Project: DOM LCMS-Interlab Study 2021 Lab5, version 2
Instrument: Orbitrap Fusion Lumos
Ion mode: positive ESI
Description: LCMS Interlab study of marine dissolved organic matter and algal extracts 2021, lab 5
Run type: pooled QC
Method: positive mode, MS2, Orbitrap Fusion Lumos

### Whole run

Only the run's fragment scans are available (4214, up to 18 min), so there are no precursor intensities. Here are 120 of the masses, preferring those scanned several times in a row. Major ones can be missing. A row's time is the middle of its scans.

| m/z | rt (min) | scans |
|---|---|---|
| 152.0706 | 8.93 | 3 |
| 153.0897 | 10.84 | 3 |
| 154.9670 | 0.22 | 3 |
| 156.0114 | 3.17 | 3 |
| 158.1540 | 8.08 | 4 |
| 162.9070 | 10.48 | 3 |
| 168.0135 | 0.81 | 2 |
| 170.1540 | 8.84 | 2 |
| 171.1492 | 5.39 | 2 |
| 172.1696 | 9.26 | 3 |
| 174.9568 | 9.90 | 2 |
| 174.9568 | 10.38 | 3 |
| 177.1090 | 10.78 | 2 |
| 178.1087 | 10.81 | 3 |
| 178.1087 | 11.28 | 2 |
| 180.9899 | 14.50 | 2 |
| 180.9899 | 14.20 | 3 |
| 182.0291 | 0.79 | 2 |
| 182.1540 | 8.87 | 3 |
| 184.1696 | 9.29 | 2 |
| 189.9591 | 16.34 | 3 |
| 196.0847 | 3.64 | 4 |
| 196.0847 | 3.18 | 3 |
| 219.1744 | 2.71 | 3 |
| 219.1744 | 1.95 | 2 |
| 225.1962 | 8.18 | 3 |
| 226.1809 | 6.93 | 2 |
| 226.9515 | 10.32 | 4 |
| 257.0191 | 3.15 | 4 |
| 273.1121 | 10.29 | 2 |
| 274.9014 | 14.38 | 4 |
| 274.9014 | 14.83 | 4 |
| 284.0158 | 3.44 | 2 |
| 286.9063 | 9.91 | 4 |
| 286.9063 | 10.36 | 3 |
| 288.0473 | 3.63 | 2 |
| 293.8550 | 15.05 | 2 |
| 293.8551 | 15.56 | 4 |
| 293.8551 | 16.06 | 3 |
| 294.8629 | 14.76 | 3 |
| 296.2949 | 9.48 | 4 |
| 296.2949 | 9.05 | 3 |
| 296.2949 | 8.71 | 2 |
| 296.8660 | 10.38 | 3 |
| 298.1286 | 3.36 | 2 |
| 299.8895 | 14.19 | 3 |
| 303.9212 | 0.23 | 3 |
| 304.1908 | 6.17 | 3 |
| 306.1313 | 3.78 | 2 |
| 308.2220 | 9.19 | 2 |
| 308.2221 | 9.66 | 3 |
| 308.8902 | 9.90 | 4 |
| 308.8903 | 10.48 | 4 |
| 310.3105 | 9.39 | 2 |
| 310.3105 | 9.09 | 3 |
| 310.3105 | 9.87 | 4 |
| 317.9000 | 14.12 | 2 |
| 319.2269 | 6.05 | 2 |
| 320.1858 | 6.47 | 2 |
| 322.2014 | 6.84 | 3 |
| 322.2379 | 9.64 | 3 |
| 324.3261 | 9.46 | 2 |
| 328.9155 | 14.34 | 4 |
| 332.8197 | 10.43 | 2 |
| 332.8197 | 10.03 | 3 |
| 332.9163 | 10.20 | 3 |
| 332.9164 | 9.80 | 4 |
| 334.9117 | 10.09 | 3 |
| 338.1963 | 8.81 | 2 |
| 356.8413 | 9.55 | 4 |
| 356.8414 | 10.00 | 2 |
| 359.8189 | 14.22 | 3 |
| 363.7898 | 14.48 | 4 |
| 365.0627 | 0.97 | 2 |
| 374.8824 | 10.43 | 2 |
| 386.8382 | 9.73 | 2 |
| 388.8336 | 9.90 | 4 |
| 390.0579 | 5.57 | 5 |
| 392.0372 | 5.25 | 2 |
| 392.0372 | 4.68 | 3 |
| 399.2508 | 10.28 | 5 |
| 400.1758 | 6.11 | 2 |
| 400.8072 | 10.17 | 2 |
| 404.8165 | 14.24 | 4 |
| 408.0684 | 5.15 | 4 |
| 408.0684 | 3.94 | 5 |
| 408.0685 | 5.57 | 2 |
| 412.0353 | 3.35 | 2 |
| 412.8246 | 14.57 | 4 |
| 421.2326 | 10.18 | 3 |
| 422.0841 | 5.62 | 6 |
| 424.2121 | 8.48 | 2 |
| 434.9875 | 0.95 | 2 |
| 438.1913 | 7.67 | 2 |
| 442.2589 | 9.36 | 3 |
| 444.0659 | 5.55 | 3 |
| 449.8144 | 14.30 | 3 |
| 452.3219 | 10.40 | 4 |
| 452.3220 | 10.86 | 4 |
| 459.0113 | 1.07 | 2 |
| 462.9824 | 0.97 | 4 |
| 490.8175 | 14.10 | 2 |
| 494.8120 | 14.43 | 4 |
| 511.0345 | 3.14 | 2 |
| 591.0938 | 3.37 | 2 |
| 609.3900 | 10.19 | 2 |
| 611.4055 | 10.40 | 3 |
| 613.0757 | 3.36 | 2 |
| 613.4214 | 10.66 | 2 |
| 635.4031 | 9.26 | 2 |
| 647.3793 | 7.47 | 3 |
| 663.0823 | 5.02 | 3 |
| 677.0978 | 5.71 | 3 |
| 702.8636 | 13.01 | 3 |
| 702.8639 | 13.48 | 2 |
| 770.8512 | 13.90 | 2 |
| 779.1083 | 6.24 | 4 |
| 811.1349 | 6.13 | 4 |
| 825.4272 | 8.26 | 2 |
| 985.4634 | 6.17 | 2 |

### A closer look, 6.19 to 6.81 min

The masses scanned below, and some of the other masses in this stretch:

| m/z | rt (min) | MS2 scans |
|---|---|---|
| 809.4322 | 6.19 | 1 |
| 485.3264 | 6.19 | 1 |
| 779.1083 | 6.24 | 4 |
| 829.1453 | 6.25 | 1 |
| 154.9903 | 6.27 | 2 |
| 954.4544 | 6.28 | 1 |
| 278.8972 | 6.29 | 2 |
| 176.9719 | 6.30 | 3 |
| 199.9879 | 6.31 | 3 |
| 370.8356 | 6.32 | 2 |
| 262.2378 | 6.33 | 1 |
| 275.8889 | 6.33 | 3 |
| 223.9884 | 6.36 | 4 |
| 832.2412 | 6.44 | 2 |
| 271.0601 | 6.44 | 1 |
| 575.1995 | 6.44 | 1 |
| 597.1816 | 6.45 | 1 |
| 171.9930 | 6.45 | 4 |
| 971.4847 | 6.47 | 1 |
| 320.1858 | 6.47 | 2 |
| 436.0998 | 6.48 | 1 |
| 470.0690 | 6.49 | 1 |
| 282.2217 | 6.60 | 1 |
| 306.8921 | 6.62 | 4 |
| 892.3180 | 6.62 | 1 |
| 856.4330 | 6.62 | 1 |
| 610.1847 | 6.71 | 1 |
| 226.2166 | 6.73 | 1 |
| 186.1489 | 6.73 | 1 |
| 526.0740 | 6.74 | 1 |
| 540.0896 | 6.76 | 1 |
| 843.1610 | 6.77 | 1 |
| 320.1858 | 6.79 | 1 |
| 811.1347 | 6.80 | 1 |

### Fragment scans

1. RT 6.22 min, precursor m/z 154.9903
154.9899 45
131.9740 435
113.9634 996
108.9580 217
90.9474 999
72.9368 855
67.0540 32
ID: Reads as inorganic or metal-containing ion. Confidence 0.80.

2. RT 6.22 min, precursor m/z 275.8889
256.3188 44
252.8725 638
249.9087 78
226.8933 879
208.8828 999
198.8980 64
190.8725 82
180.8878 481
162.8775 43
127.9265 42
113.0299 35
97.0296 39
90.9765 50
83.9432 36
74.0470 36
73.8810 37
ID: Reads as inorganic or metal-containing ion. Confidence 0.80.

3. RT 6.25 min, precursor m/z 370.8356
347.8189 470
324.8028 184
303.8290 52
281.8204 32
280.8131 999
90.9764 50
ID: Reads as inorganic or metal-containing ion. Confidence 0.80.

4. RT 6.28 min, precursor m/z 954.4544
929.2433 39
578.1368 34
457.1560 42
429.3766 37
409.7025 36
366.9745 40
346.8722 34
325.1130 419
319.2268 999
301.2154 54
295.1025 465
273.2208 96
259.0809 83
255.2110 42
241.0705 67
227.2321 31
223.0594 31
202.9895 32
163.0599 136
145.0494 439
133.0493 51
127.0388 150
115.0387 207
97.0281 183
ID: [M+NH4]+ of C43H68O22; a weak lead is C=C1CC23CCC4C(C)(C(=O)OC5OC(CO)C(O)C(O)C5O)CCCC4(C)C2CCC1(OC1OC(CO)C(O)C(OC2OCC(O)C(O)C2O)C1OC1OC(CO)C(O)C(O)C1O)C3 or something close to it. Confidence 0.52. Likely class: Prenol lipids.
Annotated peaks: 97.0281 C5H5O2+; 115.0387 C5H7O3+; 127.0388 C6H7O3+; 133.0493 C5H9O4+; 145.0494 C6H9O4+; 163.0599 C6H11O5+; 241.0705 C11H13O6+; 255.2110 C19H27+; 259.0809 C11H15O7+; 273.2208 C19H29O+; 295.1025 C11H19O9+; 301.2154 C20H29O2+; 319.2268 C20H31O3+; 325.1130 C12H21O10+

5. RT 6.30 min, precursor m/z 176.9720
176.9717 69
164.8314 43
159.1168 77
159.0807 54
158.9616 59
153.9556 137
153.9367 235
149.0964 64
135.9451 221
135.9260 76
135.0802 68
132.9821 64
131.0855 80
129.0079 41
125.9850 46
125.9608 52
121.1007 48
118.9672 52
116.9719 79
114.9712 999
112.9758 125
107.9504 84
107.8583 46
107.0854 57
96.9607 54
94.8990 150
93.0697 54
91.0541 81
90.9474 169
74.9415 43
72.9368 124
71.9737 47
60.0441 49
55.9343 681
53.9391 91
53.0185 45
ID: Reads as inorganic or metal-containing ion. Confidence 0.80.

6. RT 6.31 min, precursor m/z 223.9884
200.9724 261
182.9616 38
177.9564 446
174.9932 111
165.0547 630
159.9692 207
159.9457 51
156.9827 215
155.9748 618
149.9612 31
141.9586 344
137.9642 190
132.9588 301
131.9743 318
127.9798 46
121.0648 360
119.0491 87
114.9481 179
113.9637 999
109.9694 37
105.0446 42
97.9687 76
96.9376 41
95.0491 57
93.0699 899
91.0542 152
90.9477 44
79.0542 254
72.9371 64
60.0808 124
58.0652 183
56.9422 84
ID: Reads as inorganic or metal-containing ion. Confidence 0.80.

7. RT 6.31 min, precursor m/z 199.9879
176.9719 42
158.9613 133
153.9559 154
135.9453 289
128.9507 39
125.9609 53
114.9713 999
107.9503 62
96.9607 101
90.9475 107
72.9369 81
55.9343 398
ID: Reads as inorganic or metal-containing ion. Confidence 0.80.

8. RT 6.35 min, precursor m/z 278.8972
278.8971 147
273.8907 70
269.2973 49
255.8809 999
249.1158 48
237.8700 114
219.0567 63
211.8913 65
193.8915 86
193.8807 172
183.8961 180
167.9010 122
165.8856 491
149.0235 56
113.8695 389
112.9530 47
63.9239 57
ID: Reads as inorganic or metal-containing ion. Confidence 0.80.

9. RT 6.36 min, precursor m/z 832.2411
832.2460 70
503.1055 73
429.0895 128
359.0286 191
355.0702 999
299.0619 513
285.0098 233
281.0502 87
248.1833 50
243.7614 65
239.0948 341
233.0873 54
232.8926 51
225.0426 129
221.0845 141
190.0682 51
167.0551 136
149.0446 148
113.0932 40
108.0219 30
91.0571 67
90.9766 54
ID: Reads as siloxane background ion. Confidence 0.95.

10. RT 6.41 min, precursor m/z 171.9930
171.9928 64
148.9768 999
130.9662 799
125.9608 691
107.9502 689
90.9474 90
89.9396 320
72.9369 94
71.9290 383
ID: Reads as inorganic or metal-containing ion. Confidence 0.80.

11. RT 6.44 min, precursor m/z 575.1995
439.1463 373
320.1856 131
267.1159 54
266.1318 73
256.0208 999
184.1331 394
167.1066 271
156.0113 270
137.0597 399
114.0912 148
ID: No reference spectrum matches. No confident formula. Low-mass fragments fit 167.1066 C10H15O2+, 137.0597 C8H9O2+, 114.0912 C6H12NO+.

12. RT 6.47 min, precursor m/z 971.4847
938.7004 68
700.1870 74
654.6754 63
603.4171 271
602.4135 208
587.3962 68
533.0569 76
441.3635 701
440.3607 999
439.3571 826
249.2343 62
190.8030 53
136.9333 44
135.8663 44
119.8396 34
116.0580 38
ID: Best ion formula, uncertain: C48H75O20+.

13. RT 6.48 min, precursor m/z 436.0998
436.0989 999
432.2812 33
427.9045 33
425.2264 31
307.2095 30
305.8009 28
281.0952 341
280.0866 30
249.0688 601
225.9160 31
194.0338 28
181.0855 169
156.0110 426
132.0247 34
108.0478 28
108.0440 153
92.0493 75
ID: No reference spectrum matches. Formula candidates: C19H22N3O5S2+ 0.72. If right, neutral C19H21N3O5S2, [M+H]+. If C19H22N3O5S2+: assigned ions: 281.0952 C13H17N2O3S+, 249.0688 C12H13N2O2S+, 181.0855 C10H13O3+, 156.0110 C6H6NO2S+, 108.0478 C3H10NOS+, 108.0440 C6H6NO+, 92.0493 C6H6N+.

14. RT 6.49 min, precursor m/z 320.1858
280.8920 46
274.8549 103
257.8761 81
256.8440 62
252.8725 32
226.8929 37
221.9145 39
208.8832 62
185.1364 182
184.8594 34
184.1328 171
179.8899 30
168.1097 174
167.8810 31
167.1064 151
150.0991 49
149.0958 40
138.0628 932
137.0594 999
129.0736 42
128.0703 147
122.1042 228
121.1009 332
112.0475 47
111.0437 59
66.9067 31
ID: Likely formula C18H25NO4 ([M+H]+, ion C18H26NO4+). Confidence 0.76.
Annotated peaks: 111.0437 C6H7O2+; 121.1009 C9H13+; 128.0703 C6H10NO2+; 137.0594 C8H9O2+; 167.1064 C10H15O2+; 184.1328 C10H18NO2+

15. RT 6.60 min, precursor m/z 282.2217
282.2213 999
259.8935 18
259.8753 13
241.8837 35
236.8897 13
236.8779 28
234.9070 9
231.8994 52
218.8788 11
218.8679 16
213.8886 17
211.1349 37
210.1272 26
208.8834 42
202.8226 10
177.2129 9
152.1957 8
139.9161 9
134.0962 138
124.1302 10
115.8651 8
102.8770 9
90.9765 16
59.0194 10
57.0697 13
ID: Likely formula C20H27N ([M+H]+, ion C20H28N+).

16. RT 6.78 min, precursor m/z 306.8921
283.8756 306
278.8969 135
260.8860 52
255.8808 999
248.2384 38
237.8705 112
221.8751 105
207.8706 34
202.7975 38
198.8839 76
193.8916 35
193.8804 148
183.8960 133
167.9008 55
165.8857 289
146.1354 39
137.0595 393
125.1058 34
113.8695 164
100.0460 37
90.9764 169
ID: Reads as inorganic or metal-containing ion. Confidence 0.80.

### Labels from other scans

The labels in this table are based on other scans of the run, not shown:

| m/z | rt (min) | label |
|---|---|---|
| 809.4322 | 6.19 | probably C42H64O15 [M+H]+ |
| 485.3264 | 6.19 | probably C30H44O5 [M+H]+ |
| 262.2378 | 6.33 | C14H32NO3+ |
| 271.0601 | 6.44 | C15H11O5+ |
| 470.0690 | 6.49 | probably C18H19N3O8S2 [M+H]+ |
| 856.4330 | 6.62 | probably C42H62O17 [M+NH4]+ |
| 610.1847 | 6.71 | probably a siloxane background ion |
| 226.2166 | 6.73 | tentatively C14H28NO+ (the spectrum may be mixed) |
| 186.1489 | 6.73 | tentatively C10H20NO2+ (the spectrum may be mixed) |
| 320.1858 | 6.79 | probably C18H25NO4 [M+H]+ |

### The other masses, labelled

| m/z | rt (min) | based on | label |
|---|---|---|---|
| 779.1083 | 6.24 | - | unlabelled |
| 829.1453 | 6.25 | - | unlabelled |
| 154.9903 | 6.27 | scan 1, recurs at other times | probably an inorganic or metal-containing ion (perhaps background, or a peak's tail) |
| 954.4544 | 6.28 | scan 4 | tentatively C=C1CC23CCC4C(C)(C(=O)OC5OC(CO)C(O)C(O)C5O)CCCC4(C)C2CCC1(OC1OC(CO)C(O)C(OC2OCC(O)C(O)C2O)C1OC1OC(CO)C(O)C(O)C1O)C3 or an isomer, C43H68O22 [M+NH4]+ |
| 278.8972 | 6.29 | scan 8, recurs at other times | probably an inorganic or metal-containing ion (perhaps background, or a peak's tail) |
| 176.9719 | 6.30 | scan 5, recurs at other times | probably an inorganic or metal-containing ion (perhaps background, or a peak's tail) |
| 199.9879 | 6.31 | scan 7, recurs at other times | probably an inorganic or metal-containing ion (perhaps background, or a peak's tail) |
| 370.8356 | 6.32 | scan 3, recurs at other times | probably an inorganic or metal-containing ion (perhaps background, or a peak's tail) |
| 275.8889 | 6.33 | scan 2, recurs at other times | probably an inorganic or metal-containing ion (perhaps background, or a peak's tail) |
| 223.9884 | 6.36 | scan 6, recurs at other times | probably an inorganic or metal-containing ion (perhaps background, or a peak's tail) |
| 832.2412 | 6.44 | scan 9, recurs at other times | probably a siloxane background ion (perhaps background, or a peak's tail) |
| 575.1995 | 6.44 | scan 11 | unlabelled |
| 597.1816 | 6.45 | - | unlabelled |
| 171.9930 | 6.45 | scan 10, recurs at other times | probably an inorganic or metal-containing ion (perhaps background, or a peak's tail) |
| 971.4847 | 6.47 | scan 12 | tentatively C48H75O20+ |
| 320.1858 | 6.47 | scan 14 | probably C18H25NO4 [M+H]+ |
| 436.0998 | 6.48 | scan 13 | unlabelled |
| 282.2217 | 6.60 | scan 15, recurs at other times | probably C20H27N [M+H]+ (perhaps background, or a peak's tail) |
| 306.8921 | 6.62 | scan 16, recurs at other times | probably an inorganic or metal-containing ion (perhaps background, or a peak's tail) |
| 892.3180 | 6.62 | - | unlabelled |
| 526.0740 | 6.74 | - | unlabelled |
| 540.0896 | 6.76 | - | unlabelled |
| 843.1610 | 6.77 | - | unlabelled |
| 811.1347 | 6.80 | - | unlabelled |